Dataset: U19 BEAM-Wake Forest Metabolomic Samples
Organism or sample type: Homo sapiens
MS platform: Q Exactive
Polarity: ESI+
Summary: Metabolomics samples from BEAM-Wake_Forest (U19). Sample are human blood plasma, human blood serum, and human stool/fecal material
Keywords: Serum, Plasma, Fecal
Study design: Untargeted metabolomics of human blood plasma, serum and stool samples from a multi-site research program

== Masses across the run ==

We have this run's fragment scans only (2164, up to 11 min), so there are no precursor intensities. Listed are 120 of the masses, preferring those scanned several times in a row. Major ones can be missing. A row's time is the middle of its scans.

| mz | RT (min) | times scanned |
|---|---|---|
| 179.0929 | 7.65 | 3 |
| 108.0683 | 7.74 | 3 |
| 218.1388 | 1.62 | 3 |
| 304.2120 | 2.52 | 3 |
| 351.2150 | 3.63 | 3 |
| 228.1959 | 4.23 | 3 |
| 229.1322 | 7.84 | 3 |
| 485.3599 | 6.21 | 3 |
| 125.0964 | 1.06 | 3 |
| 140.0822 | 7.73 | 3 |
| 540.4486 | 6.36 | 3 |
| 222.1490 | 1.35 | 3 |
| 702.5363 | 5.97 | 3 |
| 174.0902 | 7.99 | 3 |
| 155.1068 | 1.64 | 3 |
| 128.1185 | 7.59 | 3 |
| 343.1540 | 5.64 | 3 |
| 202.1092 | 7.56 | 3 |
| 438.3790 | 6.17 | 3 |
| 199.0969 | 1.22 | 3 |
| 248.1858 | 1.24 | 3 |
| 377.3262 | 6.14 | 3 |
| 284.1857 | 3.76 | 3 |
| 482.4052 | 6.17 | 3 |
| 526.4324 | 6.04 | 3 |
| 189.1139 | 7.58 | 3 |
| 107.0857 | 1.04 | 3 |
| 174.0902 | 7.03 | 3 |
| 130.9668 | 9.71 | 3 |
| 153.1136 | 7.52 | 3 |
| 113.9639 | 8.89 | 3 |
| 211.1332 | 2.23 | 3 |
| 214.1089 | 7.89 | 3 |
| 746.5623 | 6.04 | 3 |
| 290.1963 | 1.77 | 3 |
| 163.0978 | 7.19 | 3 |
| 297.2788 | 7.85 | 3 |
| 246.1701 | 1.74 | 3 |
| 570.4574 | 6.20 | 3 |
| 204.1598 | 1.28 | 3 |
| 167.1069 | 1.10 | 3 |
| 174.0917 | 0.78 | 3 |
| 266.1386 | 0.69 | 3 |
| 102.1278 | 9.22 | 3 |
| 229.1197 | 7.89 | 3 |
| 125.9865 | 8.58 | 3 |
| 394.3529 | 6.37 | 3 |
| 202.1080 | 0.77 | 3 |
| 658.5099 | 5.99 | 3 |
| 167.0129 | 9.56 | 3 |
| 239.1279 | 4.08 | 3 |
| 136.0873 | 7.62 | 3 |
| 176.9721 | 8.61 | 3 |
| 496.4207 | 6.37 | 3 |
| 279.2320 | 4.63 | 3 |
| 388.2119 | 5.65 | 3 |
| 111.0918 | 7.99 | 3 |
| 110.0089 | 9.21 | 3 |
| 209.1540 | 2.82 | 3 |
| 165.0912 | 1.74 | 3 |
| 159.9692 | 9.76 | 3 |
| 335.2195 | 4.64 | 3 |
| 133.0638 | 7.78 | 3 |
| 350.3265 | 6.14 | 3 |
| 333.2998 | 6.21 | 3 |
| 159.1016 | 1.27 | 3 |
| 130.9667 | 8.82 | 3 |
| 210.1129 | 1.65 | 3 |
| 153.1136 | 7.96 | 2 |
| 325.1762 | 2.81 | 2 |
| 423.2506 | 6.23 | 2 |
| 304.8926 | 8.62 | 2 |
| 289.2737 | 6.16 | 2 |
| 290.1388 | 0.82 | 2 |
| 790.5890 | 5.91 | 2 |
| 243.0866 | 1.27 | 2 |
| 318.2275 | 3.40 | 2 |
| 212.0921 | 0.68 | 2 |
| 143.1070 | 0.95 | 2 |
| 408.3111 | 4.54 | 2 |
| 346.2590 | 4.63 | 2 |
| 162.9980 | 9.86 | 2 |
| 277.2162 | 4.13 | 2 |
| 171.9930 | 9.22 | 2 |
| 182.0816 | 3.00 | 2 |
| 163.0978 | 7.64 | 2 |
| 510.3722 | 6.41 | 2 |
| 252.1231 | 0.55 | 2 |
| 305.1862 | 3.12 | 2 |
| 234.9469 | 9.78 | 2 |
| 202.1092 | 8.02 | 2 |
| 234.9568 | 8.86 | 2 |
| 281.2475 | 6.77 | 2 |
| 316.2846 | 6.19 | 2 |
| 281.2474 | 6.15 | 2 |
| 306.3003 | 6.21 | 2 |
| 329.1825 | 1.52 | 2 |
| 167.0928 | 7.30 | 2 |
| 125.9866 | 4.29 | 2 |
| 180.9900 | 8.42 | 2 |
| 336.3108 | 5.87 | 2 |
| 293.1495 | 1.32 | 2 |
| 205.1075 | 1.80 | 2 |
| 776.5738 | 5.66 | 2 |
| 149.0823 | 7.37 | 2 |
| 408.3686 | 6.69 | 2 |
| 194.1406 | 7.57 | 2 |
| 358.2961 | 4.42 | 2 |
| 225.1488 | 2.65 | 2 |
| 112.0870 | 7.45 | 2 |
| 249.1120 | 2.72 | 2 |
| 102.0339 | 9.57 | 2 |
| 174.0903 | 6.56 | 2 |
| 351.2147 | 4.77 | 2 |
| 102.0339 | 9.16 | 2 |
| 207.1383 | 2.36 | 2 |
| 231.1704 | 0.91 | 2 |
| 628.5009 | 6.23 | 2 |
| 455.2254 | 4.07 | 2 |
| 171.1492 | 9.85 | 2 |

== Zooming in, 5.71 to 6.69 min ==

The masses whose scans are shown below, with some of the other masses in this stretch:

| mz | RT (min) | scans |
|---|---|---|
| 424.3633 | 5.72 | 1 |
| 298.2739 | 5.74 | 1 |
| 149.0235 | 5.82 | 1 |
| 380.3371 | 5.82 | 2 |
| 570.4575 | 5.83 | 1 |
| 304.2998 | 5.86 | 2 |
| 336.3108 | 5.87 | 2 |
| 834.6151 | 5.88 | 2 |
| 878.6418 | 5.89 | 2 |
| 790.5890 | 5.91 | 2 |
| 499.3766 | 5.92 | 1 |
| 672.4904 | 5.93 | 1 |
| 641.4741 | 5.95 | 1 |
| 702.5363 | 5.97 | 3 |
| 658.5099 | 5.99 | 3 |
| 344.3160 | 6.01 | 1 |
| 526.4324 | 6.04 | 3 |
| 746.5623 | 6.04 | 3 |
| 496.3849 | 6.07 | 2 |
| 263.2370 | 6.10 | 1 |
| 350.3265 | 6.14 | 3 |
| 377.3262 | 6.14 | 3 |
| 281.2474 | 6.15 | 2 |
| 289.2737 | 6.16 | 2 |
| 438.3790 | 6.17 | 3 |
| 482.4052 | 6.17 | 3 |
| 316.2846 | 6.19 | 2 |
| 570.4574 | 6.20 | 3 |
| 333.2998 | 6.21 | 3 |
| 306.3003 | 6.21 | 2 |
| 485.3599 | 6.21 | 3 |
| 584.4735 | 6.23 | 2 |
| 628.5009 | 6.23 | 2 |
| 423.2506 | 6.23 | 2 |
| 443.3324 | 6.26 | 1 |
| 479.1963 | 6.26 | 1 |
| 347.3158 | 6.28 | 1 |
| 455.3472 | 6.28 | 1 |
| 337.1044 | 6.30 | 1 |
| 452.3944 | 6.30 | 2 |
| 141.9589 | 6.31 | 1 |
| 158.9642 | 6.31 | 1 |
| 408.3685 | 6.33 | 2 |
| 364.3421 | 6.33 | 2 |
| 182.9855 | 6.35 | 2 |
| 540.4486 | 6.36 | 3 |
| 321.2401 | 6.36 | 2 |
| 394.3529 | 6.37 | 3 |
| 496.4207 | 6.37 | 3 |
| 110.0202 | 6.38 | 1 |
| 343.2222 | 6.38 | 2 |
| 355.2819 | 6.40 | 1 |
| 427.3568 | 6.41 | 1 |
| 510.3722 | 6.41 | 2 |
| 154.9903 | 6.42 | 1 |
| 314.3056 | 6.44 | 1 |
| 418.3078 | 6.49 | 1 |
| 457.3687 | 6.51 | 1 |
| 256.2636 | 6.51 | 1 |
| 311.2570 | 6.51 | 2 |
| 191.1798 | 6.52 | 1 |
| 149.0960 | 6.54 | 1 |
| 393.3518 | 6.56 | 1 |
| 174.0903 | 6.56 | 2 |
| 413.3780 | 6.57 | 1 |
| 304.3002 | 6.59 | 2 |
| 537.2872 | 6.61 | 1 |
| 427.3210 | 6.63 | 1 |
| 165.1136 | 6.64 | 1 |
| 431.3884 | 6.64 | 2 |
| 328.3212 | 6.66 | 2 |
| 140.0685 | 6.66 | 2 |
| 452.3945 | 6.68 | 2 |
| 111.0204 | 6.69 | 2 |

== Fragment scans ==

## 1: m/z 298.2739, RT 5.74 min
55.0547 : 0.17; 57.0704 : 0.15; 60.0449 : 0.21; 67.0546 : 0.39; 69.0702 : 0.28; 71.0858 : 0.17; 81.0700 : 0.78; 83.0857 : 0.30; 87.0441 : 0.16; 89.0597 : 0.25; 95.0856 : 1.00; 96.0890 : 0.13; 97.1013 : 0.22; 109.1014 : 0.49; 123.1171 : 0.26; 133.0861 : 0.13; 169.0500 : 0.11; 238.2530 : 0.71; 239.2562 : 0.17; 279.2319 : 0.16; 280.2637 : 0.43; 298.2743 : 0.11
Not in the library, but it fragments like 3-deoxy sphingosine (CCCCCCCCCCCCCC=CCC(N)CO) offset by +13.9793 = +O -H2. 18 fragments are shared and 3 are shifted. So [M+H]+ of C18H35NO2. The scaffold is a hypothesis.
Annotated peaks:
m/z 55.0547 C4H7+
m/z 60.0449 C2H6NO+
m/z 67.0546 C5H7+
m/z 69.0702 C5H9+
m/z 71.0858 C5H11+
m/z 81.0700 C6H9+
m/z 83.0857 C6H11+
m/z 95.0856 C7H11+
m/z 97.1013 C7H13+
m/z 109.1014 C8H13+ loss of C10H23NO2
m/z 123.1171 C9H15+ loss of C9H21NO2
m/z 280.2637 C18H34NO+ loss of H2O
m/z 298.2743 C18H36NO2+ precursor

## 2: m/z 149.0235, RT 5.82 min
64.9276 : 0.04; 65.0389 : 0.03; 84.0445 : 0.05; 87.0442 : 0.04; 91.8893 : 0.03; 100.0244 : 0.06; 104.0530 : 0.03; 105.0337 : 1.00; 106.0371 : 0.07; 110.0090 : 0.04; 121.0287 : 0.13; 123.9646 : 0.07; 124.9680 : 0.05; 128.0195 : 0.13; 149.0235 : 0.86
Ion formula C8H5O3+; adduct and structure open.
Annotated peaks:
m/z 105.0337 C7H5O+ loss of CO2
m/z 121.0287 C7H5O2+ loss of CO
m/z 149.0235 C8H5O3+ precursor

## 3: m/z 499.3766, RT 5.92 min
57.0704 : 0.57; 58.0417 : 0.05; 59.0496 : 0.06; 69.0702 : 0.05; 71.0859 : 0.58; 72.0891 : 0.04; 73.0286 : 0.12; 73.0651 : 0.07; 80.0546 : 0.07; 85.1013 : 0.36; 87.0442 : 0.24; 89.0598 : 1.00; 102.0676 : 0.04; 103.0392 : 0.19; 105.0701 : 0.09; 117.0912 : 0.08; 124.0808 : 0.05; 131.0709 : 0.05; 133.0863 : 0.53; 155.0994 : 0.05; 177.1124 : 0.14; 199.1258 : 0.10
Ion formula probably C27H51N2O6+. This spectrum alone may not be enough to confirm it.
Annotated peaks:
m/z 57.0704 C4H9+
m/z 59.0496 C3H7O+
m/z 69.0702 C5H9+
m/z 71.0859 C5H11+
m/z 73.0286 C3H5O2+
m/z 73.0651 C4H9O+
m/z 85.1013 C6H13+
m/z 87.0442 C4H7O2+
m/z 103.0392 C4H7O3+
m/z 105.0701 C8H9+
m/z 117.0912 C6H13O2+
m/z 131.0709 C6H11O3+

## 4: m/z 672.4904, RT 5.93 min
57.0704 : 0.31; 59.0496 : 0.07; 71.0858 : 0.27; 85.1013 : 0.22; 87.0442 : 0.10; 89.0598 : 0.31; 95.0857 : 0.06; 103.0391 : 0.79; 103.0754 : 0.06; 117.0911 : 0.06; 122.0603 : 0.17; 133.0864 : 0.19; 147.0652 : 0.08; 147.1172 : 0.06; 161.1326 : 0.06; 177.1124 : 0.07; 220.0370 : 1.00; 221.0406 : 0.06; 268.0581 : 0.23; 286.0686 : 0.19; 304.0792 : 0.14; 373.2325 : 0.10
Likely formula C33H66O12 ([M+NH4]+, ion C33H70NO12+).
Annotated peaks:
m/z 57.0704 C4H9+
m/z 59.0496 C3H7O+
m/z 71.0858 C5H11+
m/z 85.1013 C6H13+
m/z 87.0442 C4H7O2+
m/z 89.0598 C4H9O2+
m/z 95.0857 C7H11+
m/z 103.0391 C4H7O3+
m/z 103.0754 C5H11O2+
m/z 117.0911 C6H13O2+
m/z 133.0864 C6H13O3+
m/z 147.0652 C6H11O4+
m/z 147.1172 C11H15+
m/z 161.1326 C12H17+
m/z 177.1124 C8H17O4+
m/z 220.0370 C11H8O5+•
Ranked candidates for C33H66O12 [M+NH4]+:
CCCCCCCCCCCCCOCCOCCOCCOCCOCCOCCOCCOCCOCCOCC(=O)O (0.52)
not listed (0.48)

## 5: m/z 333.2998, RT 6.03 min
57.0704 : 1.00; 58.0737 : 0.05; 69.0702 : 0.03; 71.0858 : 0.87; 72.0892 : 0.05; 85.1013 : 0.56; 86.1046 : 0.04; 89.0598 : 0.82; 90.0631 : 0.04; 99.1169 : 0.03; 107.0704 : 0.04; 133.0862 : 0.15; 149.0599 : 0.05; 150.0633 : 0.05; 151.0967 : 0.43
[M+H]+ of C19H40O4; a weak lead is 2-[2-(2-tridecoxyethoxy)ethoxy]ethanol, CCCCCCCCCCCCCOCCOCCOCCO or something close to it.
Annotated peaks:
m/z 57.0704 C4H9+
m/z 71.0858 C5H11+
m/z 85.1013 C6H13+
m/z 151.0967 C6H15O4+ loss of C13H26

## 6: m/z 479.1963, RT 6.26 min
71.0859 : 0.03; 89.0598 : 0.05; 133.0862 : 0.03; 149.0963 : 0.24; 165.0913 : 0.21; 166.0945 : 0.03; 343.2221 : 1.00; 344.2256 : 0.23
By mass alone: 149.0963 C10H13O+, 89.0598 C4H9O2+.

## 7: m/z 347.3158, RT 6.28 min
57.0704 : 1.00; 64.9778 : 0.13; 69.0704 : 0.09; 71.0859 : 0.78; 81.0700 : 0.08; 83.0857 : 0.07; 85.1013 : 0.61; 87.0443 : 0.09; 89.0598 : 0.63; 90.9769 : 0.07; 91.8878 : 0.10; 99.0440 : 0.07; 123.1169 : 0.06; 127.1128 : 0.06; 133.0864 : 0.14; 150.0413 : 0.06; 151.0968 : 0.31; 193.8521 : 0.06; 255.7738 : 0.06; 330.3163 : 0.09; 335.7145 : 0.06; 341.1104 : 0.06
[M+H]+ of C20H42O4; a weak lead is 2-[2-(2-tetradecoxyethoxy)ethoxy]ethanol, CCCCCCCCCCCCCCOCCOCCOCCO or something close to it.
Annotated peaks:
m/z 57.0704 C4H9+
m/z 69.0704 C5H9+
m/z 71.0859 C5H11+
m/z 81.0700 C6H9+
m/z 83.0857 C6H11+
m/z 85.1013 C6H13+
m/z 87.0443 C4H7O2+
m/z 99.0440 C5H7O2+
m/z 123.1169 C9H15+
m/z 127.1128 C8H15O+
m/z 151.0968 C6H15O4+ loss of C14H28

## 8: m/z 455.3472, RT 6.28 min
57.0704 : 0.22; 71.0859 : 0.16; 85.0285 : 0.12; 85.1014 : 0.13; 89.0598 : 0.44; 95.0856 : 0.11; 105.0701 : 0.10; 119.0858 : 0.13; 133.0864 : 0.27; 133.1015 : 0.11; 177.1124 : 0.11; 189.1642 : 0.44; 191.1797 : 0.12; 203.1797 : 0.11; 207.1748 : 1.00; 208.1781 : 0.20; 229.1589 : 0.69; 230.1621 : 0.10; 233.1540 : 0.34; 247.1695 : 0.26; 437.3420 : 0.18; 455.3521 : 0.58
By mass alone: 133.1015 C10H13+, 133.0864 C6H13O3+, 119.0858 C9H11+, 105.0701 C8H9+, 95.0856 C7H11+, 89.0598 C4H9O2+, 85.1014 C6H13+, 85.0285 C4H5O2+, 71.0859 C5H11+, 57.0704 C4H9+. Formula candidates: C25H47N2O5+, score 0.37.

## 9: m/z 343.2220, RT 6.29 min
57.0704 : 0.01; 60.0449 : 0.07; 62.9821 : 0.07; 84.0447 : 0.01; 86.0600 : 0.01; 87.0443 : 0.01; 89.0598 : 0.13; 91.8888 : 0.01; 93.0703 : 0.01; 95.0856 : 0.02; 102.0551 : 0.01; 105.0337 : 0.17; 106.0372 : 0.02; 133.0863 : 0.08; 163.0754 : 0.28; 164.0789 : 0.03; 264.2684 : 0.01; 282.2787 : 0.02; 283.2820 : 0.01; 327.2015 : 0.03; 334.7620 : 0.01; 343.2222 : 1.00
By mass alone: 133.0863 C6H13O3+, 95.0856 C7H11+, 93.0703 C7H9+, 89.0598 C4H9O2+, 60.0449 C2H6NO+. Formula candidates: C17H31N2O5+, score 0.10.

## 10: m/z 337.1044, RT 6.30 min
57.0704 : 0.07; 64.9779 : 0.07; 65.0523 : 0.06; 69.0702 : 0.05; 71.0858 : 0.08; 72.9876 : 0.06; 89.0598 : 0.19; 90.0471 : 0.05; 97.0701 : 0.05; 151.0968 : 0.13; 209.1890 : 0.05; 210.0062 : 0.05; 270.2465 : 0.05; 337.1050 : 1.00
Ion formula probably C18H18NaO5+. A better scan would help confirm this.

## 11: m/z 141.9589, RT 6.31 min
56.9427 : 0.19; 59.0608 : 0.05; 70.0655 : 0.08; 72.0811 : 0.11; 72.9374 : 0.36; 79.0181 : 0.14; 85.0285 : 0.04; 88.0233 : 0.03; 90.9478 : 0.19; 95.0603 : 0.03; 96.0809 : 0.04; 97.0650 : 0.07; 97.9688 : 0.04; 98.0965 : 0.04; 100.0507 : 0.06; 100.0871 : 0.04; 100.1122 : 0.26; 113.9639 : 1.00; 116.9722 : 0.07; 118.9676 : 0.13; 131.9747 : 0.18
Likely inorganic or metal-containing ion.

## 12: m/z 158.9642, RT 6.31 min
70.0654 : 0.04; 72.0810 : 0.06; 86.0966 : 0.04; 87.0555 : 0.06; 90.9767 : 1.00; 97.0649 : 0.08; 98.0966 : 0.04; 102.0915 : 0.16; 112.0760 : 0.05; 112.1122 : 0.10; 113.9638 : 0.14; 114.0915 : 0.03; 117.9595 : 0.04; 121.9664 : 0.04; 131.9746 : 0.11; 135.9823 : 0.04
Likely salt cluster ion. A better scan would help confirm this.

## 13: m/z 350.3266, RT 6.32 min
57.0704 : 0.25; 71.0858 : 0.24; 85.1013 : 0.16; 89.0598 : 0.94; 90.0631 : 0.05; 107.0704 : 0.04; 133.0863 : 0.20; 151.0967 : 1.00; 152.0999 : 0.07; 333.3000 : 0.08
This mass peaks at the same time as that of scan 5, and together they fit one molecule, C19H40O4, as [M+H]+ there and [M+NH4]+ here. [M+NH4]+ of C19H40O4; a weak lead is 2-[2-(2-tridecoxyethoxy)ethoxy]ethanol, CCCCCCCCCCCCCOCCOCCOCCO or something close to it.
Annotated peaks:
m/z 57.0704 C4H9+
m/z 71.0858 C5H11+
m/z 85.1013 C6H13+
m/z 107.0704 C4H11O3+
m/z 151.0967 C6H15O4+ loss of C13H29N
m/z 333.3000 C19H41O4+ loss of NH3

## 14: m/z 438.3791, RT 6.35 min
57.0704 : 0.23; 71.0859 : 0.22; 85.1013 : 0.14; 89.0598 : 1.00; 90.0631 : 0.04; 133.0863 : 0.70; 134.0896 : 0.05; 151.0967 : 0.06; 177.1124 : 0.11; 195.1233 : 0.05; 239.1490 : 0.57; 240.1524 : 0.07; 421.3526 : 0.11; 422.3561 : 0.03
Likely formula C23H48O6 ([M+NH4]+, ion C23H52NO6+).
Annotated peaks:
m/z 57.0704 C4H9+
m/z 71.0859 C5H11+
m/z 85.1013 C6H13+
m/z 151.0967 C6H15O4+
m/z 195.1233 C8H19O5+
m/z 239.1490 C10H23O6+ loss of C13H29N
m/z 421.3526 C23H49O6+ loss of NH3
Ranked candidates for C23H48O6 [M+NH4]+:
2-[2-[2-[2-(2-tridecoxyethoxy)ethoxy]ethoxy]ethoxy]ethanol, CCCCCCCCCCCCCOCCOCCOCCOCCOCCO (0.13)
CCCCCCCCCCCC(C)OCCOCCOCCOCCOCCO (in silico) (0.08)
CCCCCCCC(CCCCC)OCCOCCOCCOCCOCCO (0.03)
not listed (0.76)

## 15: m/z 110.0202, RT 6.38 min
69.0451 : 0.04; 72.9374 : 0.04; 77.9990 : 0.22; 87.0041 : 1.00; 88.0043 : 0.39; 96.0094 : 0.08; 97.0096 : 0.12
Likely inorganic or metal-containing ion. A better scan would help confirm this.

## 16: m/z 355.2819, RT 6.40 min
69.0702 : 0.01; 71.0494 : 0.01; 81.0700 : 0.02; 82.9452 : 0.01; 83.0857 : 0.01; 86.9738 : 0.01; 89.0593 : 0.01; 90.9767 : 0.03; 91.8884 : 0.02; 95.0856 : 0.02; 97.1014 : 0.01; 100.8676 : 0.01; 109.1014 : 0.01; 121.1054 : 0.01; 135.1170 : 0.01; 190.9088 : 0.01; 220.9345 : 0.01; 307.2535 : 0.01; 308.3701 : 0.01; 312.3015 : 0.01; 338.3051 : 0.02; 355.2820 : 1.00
Ion formula C19H40NaO4+; adduct and structure open. This ion alone may not settle the call.

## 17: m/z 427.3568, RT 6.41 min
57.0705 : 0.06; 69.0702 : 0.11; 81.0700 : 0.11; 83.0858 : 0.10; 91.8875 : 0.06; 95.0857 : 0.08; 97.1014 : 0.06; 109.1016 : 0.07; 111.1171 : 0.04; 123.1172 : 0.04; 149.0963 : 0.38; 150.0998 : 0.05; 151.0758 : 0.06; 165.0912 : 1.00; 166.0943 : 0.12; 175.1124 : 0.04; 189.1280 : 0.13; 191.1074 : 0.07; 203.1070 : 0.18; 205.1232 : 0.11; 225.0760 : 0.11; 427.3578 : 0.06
Likely formula C29H46O2 ([M+H]+, ion C29H47O2+).
Annotated peaks:
m/z 57.0705 C4H9+
m/z 69.0702 C5H9+
m/z 81.0700 C6H9+
m/z 83.0858 C6H11+
m/z 95.0857 C7H11+
m/z 97.1014 C7H13+
m/z 109.1016 C8H13+
m/z 111.1171 C8H15+
m/z 123.1172 C9H15+
m/z 149.0963 C10H13O+
m/z 151.0758 C9H11O2+
m/z 165.0912 C10H13O2+
m/z 189.1280 C13H17O+
m/z 191.1074 C12H15O2+
m/z 203.1070 C13H15O2+
m/z 205.1232 C13H17O2+
m/z 427.3578 C29H47O2+ precursor
Ranked candidates for C29H46O2 [M+H]+:
CC(C)=CCCC(C)=CCCC(C)CCCC1(C)CCc2c(C)c(O)c(C)c(C)c2O1 (0.49)
not listed (0.51)

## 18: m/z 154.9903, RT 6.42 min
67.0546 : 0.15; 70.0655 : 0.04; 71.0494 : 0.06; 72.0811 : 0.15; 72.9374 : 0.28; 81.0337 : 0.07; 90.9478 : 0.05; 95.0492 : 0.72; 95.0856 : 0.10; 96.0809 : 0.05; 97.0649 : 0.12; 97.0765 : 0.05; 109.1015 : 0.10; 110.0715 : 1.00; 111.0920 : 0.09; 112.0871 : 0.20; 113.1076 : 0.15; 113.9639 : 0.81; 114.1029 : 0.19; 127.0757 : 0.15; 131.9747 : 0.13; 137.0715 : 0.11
Reads as iron adduct ion (FeC4H7N2O+). A better scan would help confirm this.

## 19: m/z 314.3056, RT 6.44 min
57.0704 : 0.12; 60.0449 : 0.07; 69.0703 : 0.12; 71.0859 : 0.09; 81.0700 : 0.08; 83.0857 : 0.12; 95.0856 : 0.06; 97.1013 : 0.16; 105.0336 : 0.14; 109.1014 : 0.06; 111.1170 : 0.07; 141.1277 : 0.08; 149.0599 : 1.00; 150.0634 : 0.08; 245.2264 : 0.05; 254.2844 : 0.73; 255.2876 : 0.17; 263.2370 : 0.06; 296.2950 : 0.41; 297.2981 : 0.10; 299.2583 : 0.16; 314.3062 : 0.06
Likely formula C19H39NO2 ([M+H]+, ion C19H40NO2+).
Annotated peaks:
m/z 57.0704 C4H9+
m/z 60.0449 C2H6NO+
m/z 69.0703 C5H9+
m/z 71.0859 C5H11+
m/z 81.0700 C6H9+
m/z 83.0857 C6H11+
m/z 95.0856 C7H11+
m/z 97.1013 C7H13+
m/z 109.1014 C8H13+
m/z 111.1170 C8H15+
m/z 141.1277 C9H17O+ loss of C10H23NO
m/z 254.2844 C17H36N+ loss of C2H4O2
m/z 296.2950 C19H38NO+ loss of H2O
m/z 314.3062 C19H40NO2+ precursor
Ranked candidates for C19H39NO2 [M+H]+:
CCCCCCCCCCCCCCC(O)C(C)NC(C)=O (in silico) (0.07)
CCCCCCCCCCCCCCCC(O)CNC(C)=O (in silico) (0.03)
not listed (0.90)

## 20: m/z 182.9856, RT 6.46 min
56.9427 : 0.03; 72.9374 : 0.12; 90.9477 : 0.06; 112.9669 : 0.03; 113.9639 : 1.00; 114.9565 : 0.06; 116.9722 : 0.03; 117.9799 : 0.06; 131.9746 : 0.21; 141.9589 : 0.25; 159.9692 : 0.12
Likely inorganic or metal-containing ion.

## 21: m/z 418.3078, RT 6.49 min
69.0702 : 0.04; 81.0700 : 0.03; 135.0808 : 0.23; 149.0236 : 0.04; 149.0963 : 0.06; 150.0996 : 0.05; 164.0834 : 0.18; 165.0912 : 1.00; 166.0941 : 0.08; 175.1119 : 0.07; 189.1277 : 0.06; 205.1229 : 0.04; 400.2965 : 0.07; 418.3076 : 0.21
Ion formula probably C24H45KNO2+. This ion alone may not settle the call.
Annotated peaks:
m/z 135.0808 C9H11O+
m/z 149.0963 C10H13O+
m/z 164.0834 C8H15KN+
m/z 165.0912 C10H13O2+
m/z 175.1119 C12H15O+
m/z 189.1277 C13H17O+
m/z 418.3076 C24H45KNO2+ precursor

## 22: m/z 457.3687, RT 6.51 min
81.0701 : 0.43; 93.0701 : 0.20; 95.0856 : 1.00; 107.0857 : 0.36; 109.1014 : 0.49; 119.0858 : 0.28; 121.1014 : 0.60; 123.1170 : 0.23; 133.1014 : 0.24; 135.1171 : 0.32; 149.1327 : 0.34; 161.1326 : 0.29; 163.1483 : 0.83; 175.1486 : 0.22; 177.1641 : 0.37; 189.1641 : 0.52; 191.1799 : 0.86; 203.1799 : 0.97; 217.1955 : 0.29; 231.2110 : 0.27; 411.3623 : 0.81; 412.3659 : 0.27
Likely formula C30H48O3 ([M+H]+, ion C30H49O3+).
Annotated peaks:
m/z 81.0701 C6H9+
m/z 93.0701 C7H9+
m/z 95.0856 C7H11+
m/z 107.0857 C8H11+
m/z 109.1014 C8H13+
m/z 119.0858 C9H11+
m/z 121.1014 C9H13+
m/z 123.1170 C9H15+
m/z 133.1014 C10H13+
m/z 135.1171 C10H15+
m/z 149.1327 C11H17+
m/z 161.1326 C12H17+
m/z 163.1483 C12H19+
m/z 175.1486 C13H19+
m/z 177.1641 C13H21+
m/z 189.1641 C14H21+
m/z 191.1799 C14H23+
m/z 203.1799 C15H23+
m/z 217.1955 C16H25+
m/z 231.2110 C17H27+
m/z 411.3623 C29H47O+ loss of CH2O2

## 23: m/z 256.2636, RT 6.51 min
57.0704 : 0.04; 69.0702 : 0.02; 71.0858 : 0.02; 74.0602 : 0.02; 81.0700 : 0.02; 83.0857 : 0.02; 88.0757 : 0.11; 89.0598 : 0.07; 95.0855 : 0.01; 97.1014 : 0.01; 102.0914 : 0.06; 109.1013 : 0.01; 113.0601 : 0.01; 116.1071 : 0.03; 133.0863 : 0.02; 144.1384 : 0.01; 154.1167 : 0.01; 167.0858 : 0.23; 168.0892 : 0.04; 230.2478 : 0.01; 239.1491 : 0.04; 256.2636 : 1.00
Ion formula C16H34NO+; adduct and structure open.

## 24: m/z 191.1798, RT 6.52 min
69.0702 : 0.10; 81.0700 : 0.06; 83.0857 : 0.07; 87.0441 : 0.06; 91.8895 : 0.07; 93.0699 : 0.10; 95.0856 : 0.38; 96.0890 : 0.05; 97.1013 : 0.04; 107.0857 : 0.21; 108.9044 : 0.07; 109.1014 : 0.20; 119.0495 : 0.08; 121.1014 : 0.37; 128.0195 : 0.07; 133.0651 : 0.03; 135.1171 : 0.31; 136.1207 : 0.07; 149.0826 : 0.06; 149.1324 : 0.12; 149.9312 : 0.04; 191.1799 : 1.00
Ion formula C14H23+; adduct and structure open.
Annotated peaks:
m/z 69.0702 C5H9+ loss of C9H14
m/z 81.0700 C6H9+ loss of C8H14
m/z 83.0857 C6H11+ loss of C8H12
m/z 93.0699 C7H9+ loss of C7H14
m/z 95.0856 C7H11+ loss of C7H12
m/z 97.1013 C7H13+ loss of C7H10
m/z 107.0857 C8H11+ loss of C6H12
m/z 109.1014 C8H13+ loss of C6H10
m/z 121.1014 C9H13+ loss of C5H10
m/z 135.1171 C10H15+ loss of C4H8
m/z 149.1324 C11H17+ loss of C3H6
m/z 191.1799 C14H23+ precursor

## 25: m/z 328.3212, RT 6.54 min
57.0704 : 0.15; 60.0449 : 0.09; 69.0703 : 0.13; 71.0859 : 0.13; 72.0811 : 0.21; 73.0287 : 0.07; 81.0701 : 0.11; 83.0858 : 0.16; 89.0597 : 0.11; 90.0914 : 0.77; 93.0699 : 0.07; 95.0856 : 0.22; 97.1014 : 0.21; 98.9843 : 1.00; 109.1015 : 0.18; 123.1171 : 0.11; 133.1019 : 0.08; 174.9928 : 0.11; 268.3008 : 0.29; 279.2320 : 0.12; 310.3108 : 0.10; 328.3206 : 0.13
Likely formula C20H41NO2 ([M+H]+, ion C20H42NO2+).
Annotated peaks:
m/z 57.0704 C4H9+
m/z 60.0449 C2H6NO+
m/z 69.0703 C5H9+
m/z 71.0859 C5H11+
m/z 72.0811 C4H10N+
m/z 73.0287 C3H5O2+
m/z 81.0701 C6H9+
m/z 83.0858 C6H11+
m/z 90.0914 C4H12NO+
m/z 93.0699 C7H9+
m/z 95.0856 C7H11+
m/z 97.1014 C7H13+
m/z 109.1015 C8H13+
m/z 123.1171 C9H15+
m/z 133.1019 C10H13+
m/z 268.3008 C18H38N+ loss of C2H4O2
m/z 310.3108 C20H40NO+ loss of H2O
m/z 328.3206 C20H42NO2+ precursor

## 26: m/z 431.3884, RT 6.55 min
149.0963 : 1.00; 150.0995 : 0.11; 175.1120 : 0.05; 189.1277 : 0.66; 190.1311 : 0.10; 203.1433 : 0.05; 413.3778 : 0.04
Ion formula C29H51O2+; adduct and structure open. Likely class: Prenol lipids.
Annotated peaks:
m/z 149.0963 C10H13O+
m/z 175.1120 C12H15O+
m/z 189.1277 C13H17O+
m/z 203.1433 C14H19O+

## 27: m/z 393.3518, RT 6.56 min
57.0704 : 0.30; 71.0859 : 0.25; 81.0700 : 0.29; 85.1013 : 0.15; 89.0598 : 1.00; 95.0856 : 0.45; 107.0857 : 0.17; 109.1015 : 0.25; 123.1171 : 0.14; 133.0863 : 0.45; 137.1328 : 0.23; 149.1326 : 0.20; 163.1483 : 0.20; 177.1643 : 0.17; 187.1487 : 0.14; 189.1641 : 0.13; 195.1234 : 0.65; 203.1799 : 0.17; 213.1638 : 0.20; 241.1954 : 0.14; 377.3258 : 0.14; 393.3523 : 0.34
Ion formula probably C29H45+. This ion alone may not settle the call.
Annotated peaks:
m/z 57.0704 C4H9+
m/z 71.0859 C5H11+
m/z 81.0700 C6H9+
m/z 85.1013 C6H13+
m/z 95.0856 C7H11+
m/z 107.0857 C8H11+
m/z 109.1015 C8H13+
m/z 123.1171 C9H15+
m/z 137.1328 C10H17+
m/z 149.1326 C11H17+
m/z 163.1483 C12H19+
m/z 177.1643 C13H21+
m/z 187.1487 C14H19+
m/z 189.1641 C14H21+
m/z 203.1799 C15H23+ loss of C14H22
m/z 213.1638 C16H21+ loss of C13H24
m/z 241.1954 C18H25+ loss of C11H20
m/z 393.3523 C29H45+ precursor

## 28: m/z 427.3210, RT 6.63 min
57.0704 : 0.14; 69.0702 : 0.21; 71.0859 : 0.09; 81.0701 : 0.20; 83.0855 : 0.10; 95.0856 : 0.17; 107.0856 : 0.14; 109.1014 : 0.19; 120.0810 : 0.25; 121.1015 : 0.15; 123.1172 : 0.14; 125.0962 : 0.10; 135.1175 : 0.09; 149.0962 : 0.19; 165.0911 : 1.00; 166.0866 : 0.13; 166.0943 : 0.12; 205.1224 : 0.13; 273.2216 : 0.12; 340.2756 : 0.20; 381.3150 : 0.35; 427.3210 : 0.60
Precursor ion composition C28H43O3+; no structure assigned.
Annotated peaks:
m/z 57.0704 C4H9+
m/z 69.0702 C5H9+
m/z 71.0859 C5H11+
m/z 81.0701 C6H9+
m/z 83.0855 C6H11+
m/z 95.0856 C7H11+
m/z 107.0856 C8H11+
m/z 109.1014 C8H13+
m/z 121.1015 C9H13+
m/z 123.1172 C9H15+
m/z 125.0962 C8H13O+
m/z 135.1175 C10H15+
m/z 149.0962 C10H13O+
m/z 165.0911 C10H13O2+
m/z 205.1224 C13H17O2+
m/z 273.2216 C19H29O+ loss of C9H14O2
m/z 340.2756 C24H36O+•
m/z 381.3150 C27H41O+ loss of CH2O2
m/z 427.3210 C28H43O3+ precursor

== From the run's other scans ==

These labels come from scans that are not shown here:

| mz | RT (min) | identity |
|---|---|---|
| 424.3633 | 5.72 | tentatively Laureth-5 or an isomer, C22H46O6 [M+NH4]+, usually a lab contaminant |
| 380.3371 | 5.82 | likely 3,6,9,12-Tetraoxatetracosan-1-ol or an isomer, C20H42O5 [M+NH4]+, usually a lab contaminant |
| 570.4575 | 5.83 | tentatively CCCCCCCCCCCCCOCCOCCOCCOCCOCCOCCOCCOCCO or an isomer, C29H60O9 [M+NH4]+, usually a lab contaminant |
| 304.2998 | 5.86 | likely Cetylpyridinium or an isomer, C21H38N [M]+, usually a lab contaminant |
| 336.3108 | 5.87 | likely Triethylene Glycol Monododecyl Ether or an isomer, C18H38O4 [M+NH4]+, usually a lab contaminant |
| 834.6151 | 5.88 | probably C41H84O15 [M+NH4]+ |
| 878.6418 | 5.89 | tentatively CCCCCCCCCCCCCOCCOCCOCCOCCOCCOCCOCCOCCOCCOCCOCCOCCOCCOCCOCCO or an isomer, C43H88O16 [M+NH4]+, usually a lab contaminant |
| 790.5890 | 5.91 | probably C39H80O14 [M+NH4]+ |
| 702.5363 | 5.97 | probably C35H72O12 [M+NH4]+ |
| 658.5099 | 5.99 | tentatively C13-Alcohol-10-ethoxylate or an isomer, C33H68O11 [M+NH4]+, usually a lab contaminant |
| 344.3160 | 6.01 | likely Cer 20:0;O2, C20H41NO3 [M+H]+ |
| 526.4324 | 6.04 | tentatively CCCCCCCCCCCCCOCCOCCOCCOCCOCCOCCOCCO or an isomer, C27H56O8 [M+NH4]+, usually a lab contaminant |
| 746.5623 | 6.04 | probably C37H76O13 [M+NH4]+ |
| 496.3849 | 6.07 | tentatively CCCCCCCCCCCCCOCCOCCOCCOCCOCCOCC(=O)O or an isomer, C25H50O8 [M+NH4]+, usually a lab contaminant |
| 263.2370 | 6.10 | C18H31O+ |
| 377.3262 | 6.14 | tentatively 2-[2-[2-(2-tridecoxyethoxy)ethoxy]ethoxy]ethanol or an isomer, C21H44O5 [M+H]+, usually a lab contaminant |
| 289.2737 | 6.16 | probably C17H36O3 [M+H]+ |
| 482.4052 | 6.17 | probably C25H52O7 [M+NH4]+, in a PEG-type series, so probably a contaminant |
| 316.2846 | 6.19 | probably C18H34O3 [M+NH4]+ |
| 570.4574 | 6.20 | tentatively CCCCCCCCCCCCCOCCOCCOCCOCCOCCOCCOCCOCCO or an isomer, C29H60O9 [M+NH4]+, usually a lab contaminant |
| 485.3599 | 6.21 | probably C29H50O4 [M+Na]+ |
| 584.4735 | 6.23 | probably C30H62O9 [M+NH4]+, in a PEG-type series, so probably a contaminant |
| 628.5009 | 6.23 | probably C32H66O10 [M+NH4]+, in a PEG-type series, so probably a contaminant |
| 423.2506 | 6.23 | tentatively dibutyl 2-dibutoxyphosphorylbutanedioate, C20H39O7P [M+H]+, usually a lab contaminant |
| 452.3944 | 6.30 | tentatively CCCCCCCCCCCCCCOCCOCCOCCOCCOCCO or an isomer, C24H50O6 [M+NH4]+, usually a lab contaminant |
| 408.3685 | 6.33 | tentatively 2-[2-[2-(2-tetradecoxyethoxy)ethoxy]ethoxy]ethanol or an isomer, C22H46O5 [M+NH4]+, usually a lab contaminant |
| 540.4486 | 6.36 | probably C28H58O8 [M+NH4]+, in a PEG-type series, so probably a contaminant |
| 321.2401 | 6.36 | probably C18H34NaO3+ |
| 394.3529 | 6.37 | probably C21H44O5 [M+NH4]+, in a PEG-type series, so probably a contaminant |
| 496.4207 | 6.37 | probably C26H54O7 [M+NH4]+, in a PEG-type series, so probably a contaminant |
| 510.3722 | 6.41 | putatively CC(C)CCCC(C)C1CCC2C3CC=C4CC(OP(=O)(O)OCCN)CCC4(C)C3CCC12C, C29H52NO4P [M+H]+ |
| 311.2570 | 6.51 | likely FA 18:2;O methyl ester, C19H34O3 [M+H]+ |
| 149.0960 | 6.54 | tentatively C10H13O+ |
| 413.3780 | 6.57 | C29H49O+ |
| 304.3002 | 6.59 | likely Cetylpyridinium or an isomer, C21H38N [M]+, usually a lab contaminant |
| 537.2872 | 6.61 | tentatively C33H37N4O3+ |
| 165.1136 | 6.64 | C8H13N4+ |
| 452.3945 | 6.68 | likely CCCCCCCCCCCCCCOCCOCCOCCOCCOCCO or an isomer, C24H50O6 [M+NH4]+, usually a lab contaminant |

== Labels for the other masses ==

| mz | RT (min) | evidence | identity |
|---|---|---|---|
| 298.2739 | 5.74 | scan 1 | probably C18H35NO2 [M+H]+ |
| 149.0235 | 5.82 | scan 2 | C8H5O3+ |
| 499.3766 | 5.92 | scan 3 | tentatively C27H51N2O6+ |
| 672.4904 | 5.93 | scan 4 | probably C33H66O12 [M+NH4]+ |
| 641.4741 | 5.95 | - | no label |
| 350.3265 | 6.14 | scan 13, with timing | probably [M+NH4]+ of the molecule that gives 333.2998 (tentatively 2-[2-(2-tridecoxyethoxy)ethoxy]ethanol or an isomer), usually a lab contaminant |
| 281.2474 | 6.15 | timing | probably [M+H-H2O]+ of the molecule that gives 316.2846 (C18H34O3) |
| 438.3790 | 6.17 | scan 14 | probably C23H48O6 [M+NH4]+, in a PEG-type series, so probably a contaminant |
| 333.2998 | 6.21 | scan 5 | tentatively 2-[2-(2-tridecoxyethoxy)ethoxy]ethanol or an isomer, C19H40O4 [M+H]+, usually a lab contaminant |
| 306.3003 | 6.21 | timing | probably [M+NH4]+ of the molecule that gives 289.2737 (C17H36O3) |
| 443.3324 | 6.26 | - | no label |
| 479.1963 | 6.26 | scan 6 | no label |
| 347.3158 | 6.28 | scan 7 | tentatively 2-[2-(2-tetradecoxyethoxy)ethoxy]ethanol or an isomer, C20H42O4 [M+H]+, usually a lab contaminant |
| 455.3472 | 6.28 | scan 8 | no label |
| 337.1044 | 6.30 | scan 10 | tentatively C18H18NaO5+ |
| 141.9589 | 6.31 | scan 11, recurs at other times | probably an inorganic or metal-containing ion (perhaps background, or a peak's tail) |
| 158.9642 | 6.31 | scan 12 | probably a salt cluster ion |
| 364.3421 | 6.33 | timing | probably [M+NH4]+ of the molecule that gives 347.3158 (tentatively 2-[2-(2-tetradecoxyethoxy)ethoxy]ethanol or an isomer), usually a lab contaminant |
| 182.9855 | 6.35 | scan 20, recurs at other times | probably an inorganic or metal-containing ion (perhaps background, or a peak's tail) |
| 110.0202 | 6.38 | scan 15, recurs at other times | probably an inorganic or metal-containing ion (perhaps background, or a peak's tail) |
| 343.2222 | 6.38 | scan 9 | no label |
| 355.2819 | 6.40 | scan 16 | probably C19H40NaO4+ |
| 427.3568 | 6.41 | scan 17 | probably C29H46O2 [M+H]+ |
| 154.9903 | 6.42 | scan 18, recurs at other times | probably an iron adduct ion (perhaps background, or a peak's tail) |
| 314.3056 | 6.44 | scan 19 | probably C19H39NO2 [M+H]+ |
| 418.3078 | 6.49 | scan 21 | tentatively C24H45KNO2+ |
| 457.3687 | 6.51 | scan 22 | probably C30H48O3 [M+H]+ |
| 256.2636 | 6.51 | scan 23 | probably C16H34NO+ |
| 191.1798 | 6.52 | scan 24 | C14H23+ |
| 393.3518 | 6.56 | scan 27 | tentatively C29H45+ |
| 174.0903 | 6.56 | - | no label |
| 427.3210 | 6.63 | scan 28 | C28H43O3+ |
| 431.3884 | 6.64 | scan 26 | C29H51O2+ |
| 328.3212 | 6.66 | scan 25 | probably C20H41NO2 [M+H]+ |
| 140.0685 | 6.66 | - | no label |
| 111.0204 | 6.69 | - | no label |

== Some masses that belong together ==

- At 6.16 min, 2 masses probably come from one molecule, C17H36O3: 289.2737 [M+H]+ and 306.3003 [M+NH4]+.
- At 6.19 min, 2 masses probably come from one molecule, C18H34O3: 316.2846 [M+NH4]+ and 281.2474 [M+H-H2O]+.
- At 6.21 min, 2 masses probably come from one molecule, tentatively 2-[2-(2-tridecoxyethoxy)ethoxy]ethanol or an isomer (C19H40O4), usually a lab contaminant: 333.2998 [M+H]+ and 350.3265 [M+NH4]+.
- At 6.28 min, 2 masses probably come from one molecule, tentatively 2-[2-(2-tetradecoxyethoxy)ethoxy]ethanol or an isomer (C20H42O4), usually a lab contaminant: 347.3158 [M+H]+ and 364.3421 [M+NH4]+.